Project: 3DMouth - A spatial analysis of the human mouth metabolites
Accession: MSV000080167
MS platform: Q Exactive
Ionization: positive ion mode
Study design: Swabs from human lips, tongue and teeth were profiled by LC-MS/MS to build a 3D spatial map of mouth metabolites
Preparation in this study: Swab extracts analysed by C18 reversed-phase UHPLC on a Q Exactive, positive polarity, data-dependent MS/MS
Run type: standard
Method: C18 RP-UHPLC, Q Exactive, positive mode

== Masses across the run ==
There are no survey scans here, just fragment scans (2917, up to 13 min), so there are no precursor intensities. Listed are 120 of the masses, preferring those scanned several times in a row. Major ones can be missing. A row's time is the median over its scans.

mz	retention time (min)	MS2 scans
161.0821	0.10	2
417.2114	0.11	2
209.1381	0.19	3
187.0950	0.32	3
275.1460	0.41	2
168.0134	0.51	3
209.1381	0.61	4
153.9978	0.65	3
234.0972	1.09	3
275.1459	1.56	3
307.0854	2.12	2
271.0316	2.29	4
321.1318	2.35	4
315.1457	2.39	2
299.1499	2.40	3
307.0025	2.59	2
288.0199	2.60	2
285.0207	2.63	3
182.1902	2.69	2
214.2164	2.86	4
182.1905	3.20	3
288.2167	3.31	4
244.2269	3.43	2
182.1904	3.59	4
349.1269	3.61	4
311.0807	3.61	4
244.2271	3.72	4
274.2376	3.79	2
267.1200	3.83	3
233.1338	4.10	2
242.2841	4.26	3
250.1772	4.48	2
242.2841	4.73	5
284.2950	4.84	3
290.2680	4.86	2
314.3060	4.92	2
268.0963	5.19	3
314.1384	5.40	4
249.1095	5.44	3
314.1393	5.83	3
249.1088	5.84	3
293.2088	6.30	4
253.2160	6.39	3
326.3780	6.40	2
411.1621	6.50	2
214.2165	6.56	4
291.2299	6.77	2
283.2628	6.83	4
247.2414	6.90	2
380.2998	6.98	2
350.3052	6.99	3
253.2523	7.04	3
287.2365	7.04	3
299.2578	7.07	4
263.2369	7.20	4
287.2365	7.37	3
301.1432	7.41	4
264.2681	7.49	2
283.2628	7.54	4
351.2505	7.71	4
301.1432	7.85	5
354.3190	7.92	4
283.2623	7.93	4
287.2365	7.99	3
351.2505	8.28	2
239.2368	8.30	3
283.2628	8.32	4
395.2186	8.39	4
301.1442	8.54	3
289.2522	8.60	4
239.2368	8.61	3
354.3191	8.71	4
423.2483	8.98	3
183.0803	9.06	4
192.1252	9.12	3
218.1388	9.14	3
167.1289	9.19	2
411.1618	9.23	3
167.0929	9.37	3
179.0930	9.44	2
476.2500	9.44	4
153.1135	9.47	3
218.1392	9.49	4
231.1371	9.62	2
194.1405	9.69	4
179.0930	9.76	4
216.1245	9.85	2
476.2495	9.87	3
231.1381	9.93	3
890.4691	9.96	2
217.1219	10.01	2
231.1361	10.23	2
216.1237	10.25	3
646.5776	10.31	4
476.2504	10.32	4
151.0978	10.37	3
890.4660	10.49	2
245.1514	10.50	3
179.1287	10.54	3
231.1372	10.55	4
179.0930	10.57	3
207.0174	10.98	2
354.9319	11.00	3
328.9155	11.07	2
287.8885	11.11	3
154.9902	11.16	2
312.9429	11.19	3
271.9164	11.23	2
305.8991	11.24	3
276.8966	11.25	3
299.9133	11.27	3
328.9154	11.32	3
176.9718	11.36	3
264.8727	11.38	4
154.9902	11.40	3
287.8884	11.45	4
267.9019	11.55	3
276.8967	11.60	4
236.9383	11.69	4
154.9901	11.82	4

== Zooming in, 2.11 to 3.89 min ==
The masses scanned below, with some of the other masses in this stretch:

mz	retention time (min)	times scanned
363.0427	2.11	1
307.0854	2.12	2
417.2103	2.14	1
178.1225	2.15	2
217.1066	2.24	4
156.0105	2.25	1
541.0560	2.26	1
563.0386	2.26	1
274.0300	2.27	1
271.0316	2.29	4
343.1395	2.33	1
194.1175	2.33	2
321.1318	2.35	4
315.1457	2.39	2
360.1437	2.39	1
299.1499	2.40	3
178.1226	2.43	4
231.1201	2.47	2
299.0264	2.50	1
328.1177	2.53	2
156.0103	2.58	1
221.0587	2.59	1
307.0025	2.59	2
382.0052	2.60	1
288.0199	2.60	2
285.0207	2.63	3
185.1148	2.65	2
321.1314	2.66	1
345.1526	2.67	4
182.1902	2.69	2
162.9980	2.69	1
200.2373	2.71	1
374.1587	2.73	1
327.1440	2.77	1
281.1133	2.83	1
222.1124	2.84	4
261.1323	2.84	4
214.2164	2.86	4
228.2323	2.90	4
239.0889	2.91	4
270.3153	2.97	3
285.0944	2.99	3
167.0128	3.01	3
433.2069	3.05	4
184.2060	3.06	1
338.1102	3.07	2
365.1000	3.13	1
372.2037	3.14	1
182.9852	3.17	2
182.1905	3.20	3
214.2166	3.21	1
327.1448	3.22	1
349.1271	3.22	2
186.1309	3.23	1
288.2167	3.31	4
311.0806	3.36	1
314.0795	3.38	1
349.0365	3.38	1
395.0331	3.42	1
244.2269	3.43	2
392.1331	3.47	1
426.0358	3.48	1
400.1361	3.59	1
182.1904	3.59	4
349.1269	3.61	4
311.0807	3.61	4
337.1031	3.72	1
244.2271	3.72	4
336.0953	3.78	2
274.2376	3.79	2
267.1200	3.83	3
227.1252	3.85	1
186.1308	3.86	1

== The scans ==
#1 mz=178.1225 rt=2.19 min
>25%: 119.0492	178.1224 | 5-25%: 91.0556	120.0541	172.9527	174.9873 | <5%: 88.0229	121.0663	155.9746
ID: Composition C11H16NO+; not identified further. Confidence 1.00.
Annotated peaks: m/z 91.0556 C7H7+ (C4H9NO lost); m/z 119.0492 C8H7O+ (C3H9N lost); m/z 121.0663 C8H9O+ (C3H7N lost); m/z 178.1224 precursor

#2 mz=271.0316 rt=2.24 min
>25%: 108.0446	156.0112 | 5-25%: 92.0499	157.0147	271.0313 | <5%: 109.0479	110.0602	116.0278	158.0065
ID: Putatively sulfamethizole (C9H10N4O2S2, [M+H]+): Cc1nnc(NS(=O)(=O)c2ccc(N)cc2)s1 Regioisomers cannot be ruled out by MS2. (Benzene and substituted derivatives).
Annotated peaks: m/z 92.0499 C6H6N+ (piece *c1ccc(N)cc1); m/z 108.0446 C6H6NO+ (C3H5N3OS2 lost); m/z 116.0278 C3H6N3S+ (C6H5NO2S lost); m/z 156.0112 C6H6NO2S+ (piece *S(=O)(=O)c1ccc(N)cc1); m/z 271.0313 precursor

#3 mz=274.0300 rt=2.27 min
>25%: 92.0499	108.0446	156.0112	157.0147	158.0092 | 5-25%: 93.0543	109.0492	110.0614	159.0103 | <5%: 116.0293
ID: Small ions: 92.0499 C6H6N+. No confident formula. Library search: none.

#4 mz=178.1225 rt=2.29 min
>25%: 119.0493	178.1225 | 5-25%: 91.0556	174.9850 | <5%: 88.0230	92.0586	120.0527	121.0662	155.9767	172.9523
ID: Composition C11H16NO+; not identified further. Confidence 1.00.
Annotated peaks: m/z 91.0556 C7H7+ (C4H9NO lost); m/z 119.0493 C8H7O+ (C3H9N lost); m/z 178.1225 precursor

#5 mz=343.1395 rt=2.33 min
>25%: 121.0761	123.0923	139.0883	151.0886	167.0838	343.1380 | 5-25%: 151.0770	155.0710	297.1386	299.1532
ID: Small ions: 151.0770 C9H11O2+, 123.0923 C7H11N2+, 121.0761 C7H9N2+. No confident formula. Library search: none.

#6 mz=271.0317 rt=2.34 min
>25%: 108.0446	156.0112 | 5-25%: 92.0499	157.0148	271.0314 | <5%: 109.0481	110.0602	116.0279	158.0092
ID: C9H10N4O2S2, seen as [M+H]+. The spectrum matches sulfamethizole, Cc1nnc(NS(=O)(=O)c2ccc(N)cc2)s1 (MSI level 2). Belongs to Benzenoids > Benzene and substituted derivatives.
Annotated peaks: m/z 92.0499 C6H6N+ (piece *c1ccc(N)cc1); m/z 108.0446 C6H6NO+ (C3H5N3OS2 lost); m/z 116.0279 C3H6N3S+ (C6H5NO2S lost); m/z 156.0112 C6H6NO2S+ (piece *S(=O)(=O)c1ccc(N)cc1); m/z 158.0092 C6H8NS2+ (C3H3N3O2 lost); m/z 271.0314 precursor

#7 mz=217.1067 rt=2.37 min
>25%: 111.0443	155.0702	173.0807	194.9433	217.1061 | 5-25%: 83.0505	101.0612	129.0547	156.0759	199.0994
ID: Composition C10H17O5+; not identified further. Confidence 0.99.
Annotated peaks: m/z 83.0505 C5H7O+ (C5H10O4 lost); m/z 101.0612 C5H9O2+ (C5H8O3 lost); m/z 111.0443 C6H7O2+ (C4H10O3 lost); m/z 129.0547 C6H9O3+ (C4H8O2 lost); m/z 155.0702 C8H11O3+ (C2H6O2 lost); m/z 173.0807 C8H13O4+ (C2H4O lost); m/z 217.1061 precursor

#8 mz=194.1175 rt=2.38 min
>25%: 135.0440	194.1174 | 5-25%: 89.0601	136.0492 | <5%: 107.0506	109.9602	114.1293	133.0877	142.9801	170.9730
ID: Composition C11H16NO2+; not identified further. Confidence 0.99.
Annotated peaks: m/z 107.0506 C7H7O+ (C4H9NO lost); m/z 135.0440 C8H7O2+ (C3H9N lost); m/z 194.1174 precursor

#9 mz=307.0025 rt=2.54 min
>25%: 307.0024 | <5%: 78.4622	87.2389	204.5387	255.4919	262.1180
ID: Composition C10H9ClN4NaO2S+; not identified further. Another ion of the same compound would help confirm this.

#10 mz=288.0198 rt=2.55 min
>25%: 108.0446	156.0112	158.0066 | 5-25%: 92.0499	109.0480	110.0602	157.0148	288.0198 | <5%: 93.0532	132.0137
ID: [M+H]+ of C10H10ClN3O3S; best candidate, uncertain: Cc1onc(NS(=O)(=O)c2ccc(N)cc2)c1Cl. Confidence 0.67.
Chance of each structure for C10H10ClN3O3S [M+H]+: 0.67 Cc1onc(NS(=O)(=O)c2ccc(N)cc2)c1Cl; 0.33 something else
Annotated peaks: m/z 92.0499 C6H6N+ (C4H5ClN2O3S lost); m/z 108.0446 C6H6NO+ (C4H5ClN2O2S lost); m/z 110.0602 C6H8NO+ (C4H3ClN2O2S lost); m/z 156.0112 C6H6NO2S+ (C4H5ClN2O lost); m/z 288.0198 precursor

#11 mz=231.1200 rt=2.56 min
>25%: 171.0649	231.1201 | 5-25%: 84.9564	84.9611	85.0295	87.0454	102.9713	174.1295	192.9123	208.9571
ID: Tentative composition C9H20NaO5+. This spectrum alone may not be enough to confirm it.

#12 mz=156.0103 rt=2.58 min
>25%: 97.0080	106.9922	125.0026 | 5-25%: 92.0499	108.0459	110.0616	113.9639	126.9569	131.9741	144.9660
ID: Tentative composition C6H6NO2S+. This spectrum alone may not be enough to confirm it. Some main peaks are unassigned, so the spectrum may be mixed.

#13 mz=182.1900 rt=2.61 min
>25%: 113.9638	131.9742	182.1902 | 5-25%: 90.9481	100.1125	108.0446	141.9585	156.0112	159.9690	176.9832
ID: Composition C12H24N+; not identified further. Some main peaks are unassigned, so the spectrum may be mixed.

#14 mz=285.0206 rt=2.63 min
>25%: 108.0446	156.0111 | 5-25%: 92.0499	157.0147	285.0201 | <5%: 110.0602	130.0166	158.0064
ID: Sulfachloropyridazine, C10H9ClN4O2S, [M+H]+, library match (level 2). SMILES Nc1ccc(S(=O)(=O)Nc2ccc(Cl)nn2)cc1 Ambiguous: Sulfaclozine (Nc1ccc(S(=O)(=O)Nc2cncc(Cl)n2)cc1) fits too. (Benzenoids / Benzene and substituted derivatives).
Annotated peaks: m/z 92.0499 C6H6N+ (C4H4ClN3O2S lost); m/z 108.0446 C6H6NO+ (C4H4ClN3OS lost); m/z 110.0602 C6H8NO+ (C4H2ClN3OS lost); m/z 130.0166 C4H5ClN3+ (C6H5NO2S lost); m/z 156.0111 C6H6NO2S+ (C4H4ClN3 lost); m/z 285.0201 precursor

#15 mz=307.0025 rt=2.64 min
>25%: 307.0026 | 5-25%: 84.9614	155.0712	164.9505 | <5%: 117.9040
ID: Appears at about the same time as scan 14, and the two masses fit one molecule, C10H9ClN4O2S, as [M+H]+ there and [M+Na]+ here. The ion is then C10H9ClN4NaO2S+.

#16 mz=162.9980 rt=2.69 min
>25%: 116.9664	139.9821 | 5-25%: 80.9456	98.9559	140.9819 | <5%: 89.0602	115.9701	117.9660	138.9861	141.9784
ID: Likely inorganic or metal-containing ion. Confidence 0.80.

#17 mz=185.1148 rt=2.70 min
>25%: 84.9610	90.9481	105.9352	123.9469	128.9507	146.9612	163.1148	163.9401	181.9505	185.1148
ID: No confident formula. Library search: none.

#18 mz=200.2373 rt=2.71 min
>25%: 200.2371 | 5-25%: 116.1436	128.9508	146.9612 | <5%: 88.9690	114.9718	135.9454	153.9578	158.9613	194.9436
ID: Tentative composition C13H30N+.

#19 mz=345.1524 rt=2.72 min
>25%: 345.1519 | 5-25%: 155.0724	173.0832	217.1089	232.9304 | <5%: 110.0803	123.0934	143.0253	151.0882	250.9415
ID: Tentative composition C14H26NaO8+. A better scan would help confirm this.

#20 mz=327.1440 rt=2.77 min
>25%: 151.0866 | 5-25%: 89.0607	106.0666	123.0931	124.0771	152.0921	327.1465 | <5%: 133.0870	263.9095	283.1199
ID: Small ions: 124.0771 C7H10NO+, 123.0931 C7H11N2+, 106.0666 C7H8N+, 89.0607 C4H9O2+. No confident formula. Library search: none.

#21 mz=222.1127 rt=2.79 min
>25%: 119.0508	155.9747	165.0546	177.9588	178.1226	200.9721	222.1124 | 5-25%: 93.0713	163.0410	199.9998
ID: Composition C12H16NO3+; not identified further. Some main peaks are unassigned, so the spectrum may be mixed.

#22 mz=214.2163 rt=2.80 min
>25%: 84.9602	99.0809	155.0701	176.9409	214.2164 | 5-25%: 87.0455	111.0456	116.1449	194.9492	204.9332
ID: Ion C13H28NO+, likely [M+H]+ of C13H27NO; structure open. Some main peaks are unassigned, so the spectrum may be mixed.

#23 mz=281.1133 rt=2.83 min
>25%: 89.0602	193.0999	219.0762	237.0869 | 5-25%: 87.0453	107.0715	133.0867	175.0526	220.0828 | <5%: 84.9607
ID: Candidate ion formulas, none certain: C13H17N2O5+, score 0.76. If right, neutral C13H16N2O5, [M+H]+. If C13H17N2O5+: fragment formulas: 237.0869 C11H13N2O4+, 219.0762 C11H11N2O3+, 133.0867 C6H13O3+, 107.0715 C4H11O3+, 89.0602 C4H9O2+, 87.0453 C4H7O2+. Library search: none.

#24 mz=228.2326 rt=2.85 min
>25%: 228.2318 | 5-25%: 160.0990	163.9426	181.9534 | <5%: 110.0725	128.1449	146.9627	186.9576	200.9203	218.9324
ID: Tentative composition C14H30NO+. A better scan would help confirm this.

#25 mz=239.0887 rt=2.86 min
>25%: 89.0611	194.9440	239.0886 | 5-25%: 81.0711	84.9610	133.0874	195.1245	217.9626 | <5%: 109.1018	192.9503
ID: [M+Na]+ of C10H16O5; best candidate, uncertain: Lactone G (AA-DEG), O=C1CCCCC(=O)OCCOCCO1. Another ion of the same compound would help confirm this. Confidence 0.58.
Annotated peaks: m/z 81.0711 C6H9+ (C4H7NaO5 lost); m/z 89.0611 C4H9O2+ (C6H7NaO3 lost); m/z 109.1018 C8H13+ (C2H3NaO5 lost); m/z 133.0874 C6H13O3+ (C4H3NaO2 lost); m/z 239.0886 precursor

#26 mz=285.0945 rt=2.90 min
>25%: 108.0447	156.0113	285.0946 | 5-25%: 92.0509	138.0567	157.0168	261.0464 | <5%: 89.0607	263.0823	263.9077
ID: Tentative composition C11H18NaO7+. Another ion of the same compound would help confirm this. Some main peaks are unassigned, so the spectrum may be mixed.

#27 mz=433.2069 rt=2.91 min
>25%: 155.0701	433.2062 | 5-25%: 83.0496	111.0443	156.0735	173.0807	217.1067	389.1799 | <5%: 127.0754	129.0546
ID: [M+H]+ of C20H32O10; best candidate, uncertain: 1,4,7,14,17,20-hexaoxacyclohexacosane-8,13,21,26-tetrone, O=C1CCCCC(=O)OCCOCCOC(=O)CCCCC(=O)OCCOCCO1. Confidence 0.67. Class: Carboxylic acids and derivatives.
Chance of each structure for C20H32O10 [M+H]+: 0.67 1,4,7,14,17,20-hexaoxacyclohexacosane-8,13,21,26-tetrone, O=C1CCCCC(=O)OCCOCCOC(=O)CCCCC(=O)OCCOCCO1; 0.33 something else
Annotated peaks: m/z 83.0496 C5H7O+; m/z 111.0443 C6H7O2+; m/z 127.0754 C7H11O2+; m/z 129.0546 C6H9O3+; m/z 155.0701 C8H11O3+; m/z 173.0807 C8H13O4+; m/z 217.1067 C10H17O5+; m/z 389.1799 C18H29O9+ (C2H4O lost); m/z 433.2062 precursor

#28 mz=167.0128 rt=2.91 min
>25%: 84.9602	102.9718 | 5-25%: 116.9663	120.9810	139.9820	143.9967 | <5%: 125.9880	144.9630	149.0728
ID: Likely inorganic or metal-containing ion. Confidence 0.80.

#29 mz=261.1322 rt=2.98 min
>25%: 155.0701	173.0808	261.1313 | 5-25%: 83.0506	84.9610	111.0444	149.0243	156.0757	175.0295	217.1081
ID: Likely magnesium adduct ion: MgC12H19N3O2+. Confidence 0.65.

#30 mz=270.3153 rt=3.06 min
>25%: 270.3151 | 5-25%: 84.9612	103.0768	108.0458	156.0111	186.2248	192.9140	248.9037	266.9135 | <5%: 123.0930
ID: Tentative composition C18H40N+.

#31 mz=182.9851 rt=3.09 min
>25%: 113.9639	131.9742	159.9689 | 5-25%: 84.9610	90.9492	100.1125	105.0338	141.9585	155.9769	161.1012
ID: Likely inorganic or metal-containing ion. Confidence 0.80.

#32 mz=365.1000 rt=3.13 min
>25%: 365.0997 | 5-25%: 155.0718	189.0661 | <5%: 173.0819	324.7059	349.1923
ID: Tentative composition C19H18NaO6+. A better scan would help confirm this.

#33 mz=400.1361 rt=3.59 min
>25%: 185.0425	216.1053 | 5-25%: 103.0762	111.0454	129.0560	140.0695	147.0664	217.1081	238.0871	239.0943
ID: Tentative composition C19H23NNaO7+. Another ion of the same compound would help confirm this. Confidence 0.82.
Annotated peaks: m/z 103.0762 C5H11O2+; m/z 111.0454 C6H7O2+; m/z 129.0560 C6H9O3+; m/z 140.0695 C5H11NNaO2+; m/z 147.0664 C6H11O4+; m/z 185.0425 C6H10NaO5+; m/z 238.0871 C15H12NO2+; m/z 239.0943 C15H13NO2+•

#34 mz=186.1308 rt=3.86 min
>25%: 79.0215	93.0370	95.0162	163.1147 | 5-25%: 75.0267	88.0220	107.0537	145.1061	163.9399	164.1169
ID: No confident formula. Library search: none.

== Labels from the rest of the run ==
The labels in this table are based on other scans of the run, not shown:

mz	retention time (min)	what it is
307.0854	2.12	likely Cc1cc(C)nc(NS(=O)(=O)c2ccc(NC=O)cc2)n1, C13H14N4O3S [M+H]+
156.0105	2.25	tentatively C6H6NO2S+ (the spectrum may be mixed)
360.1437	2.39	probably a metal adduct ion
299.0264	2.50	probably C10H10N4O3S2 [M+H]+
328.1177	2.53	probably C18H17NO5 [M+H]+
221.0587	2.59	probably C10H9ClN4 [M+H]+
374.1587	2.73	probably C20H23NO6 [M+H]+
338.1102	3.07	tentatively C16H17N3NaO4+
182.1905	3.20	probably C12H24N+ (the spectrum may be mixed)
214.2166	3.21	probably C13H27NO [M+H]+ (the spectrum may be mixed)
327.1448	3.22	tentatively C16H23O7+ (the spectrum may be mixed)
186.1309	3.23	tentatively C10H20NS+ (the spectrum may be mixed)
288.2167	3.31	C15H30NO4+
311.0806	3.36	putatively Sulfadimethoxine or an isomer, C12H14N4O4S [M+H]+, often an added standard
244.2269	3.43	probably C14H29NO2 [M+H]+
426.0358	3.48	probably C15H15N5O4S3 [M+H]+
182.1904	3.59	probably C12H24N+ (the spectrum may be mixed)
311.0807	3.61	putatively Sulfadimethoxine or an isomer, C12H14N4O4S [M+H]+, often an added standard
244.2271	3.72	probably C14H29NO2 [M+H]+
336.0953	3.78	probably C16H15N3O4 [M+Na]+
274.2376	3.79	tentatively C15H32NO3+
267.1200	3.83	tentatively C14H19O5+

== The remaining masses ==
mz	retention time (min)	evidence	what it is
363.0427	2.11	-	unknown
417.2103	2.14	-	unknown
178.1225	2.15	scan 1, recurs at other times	C11H16NO+ (perhaps background, or a peak's tail)
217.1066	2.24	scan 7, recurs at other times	C10H17O5+ (perhaps background, or a peak's tail)
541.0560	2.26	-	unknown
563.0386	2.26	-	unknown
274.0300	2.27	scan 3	unknown
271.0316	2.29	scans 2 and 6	putatively sulfamethizole, C9H10N4O2S2 [M+H]+, often an added standard
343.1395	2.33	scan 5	unknown
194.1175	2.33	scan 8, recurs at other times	C11H16NO2+ (perhaps background, or a peak's tail)
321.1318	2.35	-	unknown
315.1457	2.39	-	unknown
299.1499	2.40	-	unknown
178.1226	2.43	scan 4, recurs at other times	C11H16NO+ (perhaps background, or a peak's tail)
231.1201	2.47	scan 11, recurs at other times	tentatively C9H20NaO5+ (perhaps background, or a peak's tail)
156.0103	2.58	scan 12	tentatively C6H6NO2S+ (the spectrum may be mixed)
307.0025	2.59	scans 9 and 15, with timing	probably [M+Na]+ of the molecule that gives 285.0207 (putatively Sulfachloropyridazine or an isomer), often an added standard
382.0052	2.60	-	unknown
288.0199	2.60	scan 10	tentatively Cc1onc(NS(=O)(=O)c2ccc(N)cc2)c1Cl, C10H10ClN3O3S [M+H]+, often an added standard
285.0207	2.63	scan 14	putatively Sulfachloropyridazine or an isomer, C10H9ClN4O2S [M+H]+, often an added standard
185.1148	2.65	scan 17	unknown
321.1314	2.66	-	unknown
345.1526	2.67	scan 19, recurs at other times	tentatively C14H26NaO8+ (perhaps background, or a peak's tail)
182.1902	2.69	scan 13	probably C12H24N+ (the spectrum may be mixed)
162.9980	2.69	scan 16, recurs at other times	probably an inorganic or metal-containing ion (perhaps background, or a peak's tail)
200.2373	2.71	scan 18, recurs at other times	tentatively C13H30N+ (perhaps background, or a peak's tail)
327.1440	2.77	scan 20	unknown
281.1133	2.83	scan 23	unknown
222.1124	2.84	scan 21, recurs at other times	probably C12H16NO3+ (the spectrum may be mixed) (perhaps background, or a peak's tail)
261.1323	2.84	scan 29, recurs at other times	probably a magnesium adduct ion (perhaps background, or a peak's tail)
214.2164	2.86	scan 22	probably C13H27NO [M+H]+ (the spectrum may be mixed)
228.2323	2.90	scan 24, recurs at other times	tentatively C14H30NO+ (perhaps background, or a peak's tail)
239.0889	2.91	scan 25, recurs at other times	tentatively Lactone G (AA-DEG), C10H16O5 [M+Na]+, usually a lab contaminant (perhaps background, or a peak's tail)
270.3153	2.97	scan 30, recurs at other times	tentatively C18H40N+ (perhaps background, or a peak's tail)
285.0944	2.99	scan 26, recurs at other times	tentatively C11H18NaO7+ (the spectrum may be mixed) (perhaps background, or a peak's tail)
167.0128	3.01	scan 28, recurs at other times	probably an inorganic or metal-containing ion (perhaps background, or a peak's tail)
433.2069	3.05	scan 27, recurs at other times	tentatively 1,4,7,14,17,20-hexaoxacyclohexacosane-8,13,21,26-tetrone, C20H32O10 [M+H]+, usually a lab contaminant (perhaps background, or a peak's tail)
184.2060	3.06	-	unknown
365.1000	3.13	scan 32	tentatively C19H18NaO6+
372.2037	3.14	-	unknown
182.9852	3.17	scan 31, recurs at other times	probably an inorganic or metal-containing ion (perhaps background, or a peak's tail)
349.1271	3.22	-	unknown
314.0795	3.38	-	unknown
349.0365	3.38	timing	probably [M+K]+ of the molecule that gives 311.0806 (putatively Sulfadimethoxine or an isomer), often an added standard
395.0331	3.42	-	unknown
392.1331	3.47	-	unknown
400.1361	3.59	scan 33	tentatively C19H23NNaO7+
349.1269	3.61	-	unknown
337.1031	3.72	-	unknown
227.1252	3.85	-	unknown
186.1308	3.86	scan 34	unknown

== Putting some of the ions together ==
- At 2.63 min, 2 masses probably come from one molecule, putatively Sulfachloropyridazine or an isomer (C10H9ClN4O2S), often an added standard: 285.0207 [M+H]+ and 307.0025 [M+Na]+.
- At 3.36 min, 2 masses probably come from one molecule, putatively Sulfadimethoxine or an isomer (C12H14N4O4S), often an added standard: 311.0806 [M+H]+ and 349.0365 [M+K]+.